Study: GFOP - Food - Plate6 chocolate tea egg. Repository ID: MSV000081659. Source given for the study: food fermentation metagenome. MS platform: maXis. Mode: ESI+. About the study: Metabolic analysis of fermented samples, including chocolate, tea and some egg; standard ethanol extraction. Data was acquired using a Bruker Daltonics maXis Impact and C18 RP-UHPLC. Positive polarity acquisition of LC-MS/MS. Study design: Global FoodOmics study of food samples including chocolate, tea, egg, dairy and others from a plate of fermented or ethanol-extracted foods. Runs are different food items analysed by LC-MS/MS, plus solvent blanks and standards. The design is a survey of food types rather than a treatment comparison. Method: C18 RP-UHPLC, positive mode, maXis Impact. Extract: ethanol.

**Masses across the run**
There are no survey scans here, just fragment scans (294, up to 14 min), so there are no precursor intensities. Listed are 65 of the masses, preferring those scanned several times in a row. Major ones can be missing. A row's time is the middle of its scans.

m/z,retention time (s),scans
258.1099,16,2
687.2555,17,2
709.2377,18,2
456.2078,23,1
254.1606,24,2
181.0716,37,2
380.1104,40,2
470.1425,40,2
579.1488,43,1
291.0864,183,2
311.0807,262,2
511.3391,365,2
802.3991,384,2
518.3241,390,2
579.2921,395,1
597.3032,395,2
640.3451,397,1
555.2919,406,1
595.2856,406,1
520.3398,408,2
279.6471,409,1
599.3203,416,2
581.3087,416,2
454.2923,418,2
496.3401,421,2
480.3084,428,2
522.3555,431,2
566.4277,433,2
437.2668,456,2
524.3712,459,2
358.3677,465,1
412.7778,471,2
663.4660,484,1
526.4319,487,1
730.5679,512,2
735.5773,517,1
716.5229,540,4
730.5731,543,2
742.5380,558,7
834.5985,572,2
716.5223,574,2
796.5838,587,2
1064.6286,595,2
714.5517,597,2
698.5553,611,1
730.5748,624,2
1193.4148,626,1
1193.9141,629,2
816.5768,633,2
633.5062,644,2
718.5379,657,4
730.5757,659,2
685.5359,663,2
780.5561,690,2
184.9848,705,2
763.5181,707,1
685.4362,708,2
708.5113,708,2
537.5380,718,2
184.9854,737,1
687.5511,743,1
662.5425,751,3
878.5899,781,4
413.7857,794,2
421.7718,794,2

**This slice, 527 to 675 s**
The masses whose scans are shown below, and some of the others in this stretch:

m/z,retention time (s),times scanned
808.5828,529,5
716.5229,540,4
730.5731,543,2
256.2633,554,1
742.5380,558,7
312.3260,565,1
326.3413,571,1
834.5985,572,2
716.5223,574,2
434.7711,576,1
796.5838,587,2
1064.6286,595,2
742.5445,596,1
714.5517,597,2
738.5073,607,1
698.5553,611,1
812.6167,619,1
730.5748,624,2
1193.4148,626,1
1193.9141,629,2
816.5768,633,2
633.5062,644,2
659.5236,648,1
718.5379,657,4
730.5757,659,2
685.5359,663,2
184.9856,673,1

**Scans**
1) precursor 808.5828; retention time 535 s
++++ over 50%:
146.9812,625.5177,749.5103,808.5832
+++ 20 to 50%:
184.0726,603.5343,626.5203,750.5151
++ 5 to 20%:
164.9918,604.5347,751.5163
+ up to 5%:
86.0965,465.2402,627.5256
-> Likely formula C44H84NO8P ([M+Na]+, ion C44H84NNaO8P+). Likely class: Glycerophospholipids.
Peaks: 86.0965 = C5H12N+ | 146.9812 = C2H5NaO4P+ | 164.9918 = C2H7NaO5P+ | 603.5343 = C39H71O4+ | 749.5103 = C41H75NaO8P+

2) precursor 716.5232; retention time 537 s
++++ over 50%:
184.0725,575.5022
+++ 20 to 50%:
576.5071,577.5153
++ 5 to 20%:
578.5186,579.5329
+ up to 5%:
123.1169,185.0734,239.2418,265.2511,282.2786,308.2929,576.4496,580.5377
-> Composition C39H75NO8P+; not identified further. Likely class: Glycerophospholipids.
Peaks: 184.0725 = C5H15NO4P+ | 575.5022 = C37H67O4+ | 577.5153 = C37H69O4+ | 579.5329 = C37H71O4+

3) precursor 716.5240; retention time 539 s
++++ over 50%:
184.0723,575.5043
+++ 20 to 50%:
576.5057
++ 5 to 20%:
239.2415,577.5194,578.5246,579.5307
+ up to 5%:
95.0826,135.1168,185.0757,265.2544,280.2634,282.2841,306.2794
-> Composition C39H75NO8P+; not identified further. Likely class: Glycerophospholipids.
Peaks: 184.0723 = C5H15NO4P+ | 306.2794 = C20H36NO+ | 575.5043 = C37H67O4+ | 577.5194 = C37H69O4+ | 579.5307 = C37H71O4+

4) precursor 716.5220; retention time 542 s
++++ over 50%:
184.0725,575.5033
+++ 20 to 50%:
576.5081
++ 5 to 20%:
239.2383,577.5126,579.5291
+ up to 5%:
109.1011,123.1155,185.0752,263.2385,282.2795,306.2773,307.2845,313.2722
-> Composition C39H75NO8P+; not identified further. Likely class: Glycerophospholipids.
Peaks: 184.0725 = C5H15NO4P+ | 575.5033 = C37H67O4+ | 579.5291 = C37H71O4+

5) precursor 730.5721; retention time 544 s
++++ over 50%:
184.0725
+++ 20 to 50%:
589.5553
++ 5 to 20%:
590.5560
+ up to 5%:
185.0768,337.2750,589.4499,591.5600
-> Composition C41H81NO7P+; not identified further. Likely class: Glycerophospholipids.
Peaks: 184.0725 = C5H15NO4P+ | 589.5553 = C39H73O3+

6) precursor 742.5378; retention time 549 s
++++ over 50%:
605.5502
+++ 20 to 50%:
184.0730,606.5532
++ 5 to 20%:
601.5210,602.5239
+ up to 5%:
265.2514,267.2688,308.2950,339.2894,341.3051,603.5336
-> Composition C41H77NO8P+; not identified further. Likely class: Glycerophospholipids.
Peaks: 184.0730 = C5H15NO4P+ | 265.2514 = C18H33O+ | 308.2950 = C20H38NO+ | 605.5502 = C39H73O4+

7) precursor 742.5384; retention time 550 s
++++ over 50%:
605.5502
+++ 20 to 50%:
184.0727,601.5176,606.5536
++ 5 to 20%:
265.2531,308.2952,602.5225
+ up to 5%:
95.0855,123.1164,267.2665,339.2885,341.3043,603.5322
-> Composition C41H77NO8P+; not identified further. Likely class: Glycerophospholipids.
Peaks: 184.0727 = C5H15NO4P+ | 308.2952 = C20H38NO+ | 601.5176 = C39H69O4+ | 603.5322 = C39H71O4+ | 605.5502 = C39H73O4+

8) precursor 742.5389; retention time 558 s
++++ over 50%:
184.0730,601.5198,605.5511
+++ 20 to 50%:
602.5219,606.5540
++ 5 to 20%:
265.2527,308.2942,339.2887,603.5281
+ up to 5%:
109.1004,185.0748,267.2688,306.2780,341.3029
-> Composition C41H77NO8P+; not identified further. Likely class: Glycerophospholipids.
Peaks: 184.0730 = C5H15NO4P+ | 265.2527 = C18H33O+ | 308.2942 = C20H38NO+ | 339.2887 = C21H39O3+ | 601.5198 = C39H69O4+ | 605.5511 = C39H73O4+

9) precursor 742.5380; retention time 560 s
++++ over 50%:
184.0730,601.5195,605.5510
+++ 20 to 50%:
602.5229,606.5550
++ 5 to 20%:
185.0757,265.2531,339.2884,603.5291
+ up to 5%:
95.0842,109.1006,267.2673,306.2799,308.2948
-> Composition C41H77NO8P+; not identified further. Likely class: Glycerophospholipids.
Peaks: 184.0730 = C5H15NO4P+ | 308.2948 = C20H38NO+ | 339.2884 = C21H39O3+ | 601.5195 = C39H69O4+ | 605.5510 = C39H73O4+

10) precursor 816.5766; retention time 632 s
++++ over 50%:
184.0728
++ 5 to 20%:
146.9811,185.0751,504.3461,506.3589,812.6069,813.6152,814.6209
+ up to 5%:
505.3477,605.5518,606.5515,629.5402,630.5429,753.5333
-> Tentatively the lipid PC 36:3;O2 (C44H82NO10P, [M+H]+).
Peaks: 184.0728 = C5H15NO4P+ | 506.3589 = C26H53NO6P+

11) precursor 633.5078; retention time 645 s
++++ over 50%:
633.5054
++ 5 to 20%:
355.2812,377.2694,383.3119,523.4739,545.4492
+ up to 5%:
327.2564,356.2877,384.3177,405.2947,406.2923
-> Tentative composition C37H70NaO6+. A better scan would help confirm this.

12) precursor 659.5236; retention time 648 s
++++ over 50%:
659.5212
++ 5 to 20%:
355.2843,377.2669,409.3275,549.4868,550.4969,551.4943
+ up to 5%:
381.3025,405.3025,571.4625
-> Tentative composition C39H72NaO6+.
Peaks: 355.2843 = C21H39O4+ | 549.4868 = C35H65O4+ | 659.5212 = C39H72NaO6+ (precursor)

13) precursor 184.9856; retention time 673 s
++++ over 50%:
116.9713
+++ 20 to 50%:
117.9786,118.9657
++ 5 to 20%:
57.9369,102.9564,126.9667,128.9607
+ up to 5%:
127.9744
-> Likely inorganic or metal-containing ion.

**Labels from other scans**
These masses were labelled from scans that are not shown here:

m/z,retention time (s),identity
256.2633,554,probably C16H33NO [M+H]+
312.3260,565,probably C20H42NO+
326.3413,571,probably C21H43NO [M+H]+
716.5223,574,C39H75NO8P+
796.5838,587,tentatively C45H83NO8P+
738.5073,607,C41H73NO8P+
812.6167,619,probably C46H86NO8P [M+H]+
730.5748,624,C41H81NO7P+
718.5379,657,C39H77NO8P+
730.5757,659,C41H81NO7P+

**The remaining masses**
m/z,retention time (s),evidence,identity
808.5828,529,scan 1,probably C44H84NO8P [M+Na]+
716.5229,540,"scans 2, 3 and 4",C39H75NO8P+
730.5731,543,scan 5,C41H81NO7P+
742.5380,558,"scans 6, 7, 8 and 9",C41H77NO8P+
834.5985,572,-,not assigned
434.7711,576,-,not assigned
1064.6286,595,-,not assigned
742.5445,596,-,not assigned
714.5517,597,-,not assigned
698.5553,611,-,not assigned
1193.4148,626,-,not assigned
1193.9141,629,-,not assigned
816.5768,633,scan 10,"tentatively PC 36:3;O2, C44H82NO10P [M+H]+"
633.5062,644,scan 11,tentatively C37H70NaO6+
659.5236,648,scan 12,tentatively C39H72NaO6+
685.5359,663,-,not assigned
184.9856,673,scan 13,probably an inorganic or metal-containing ion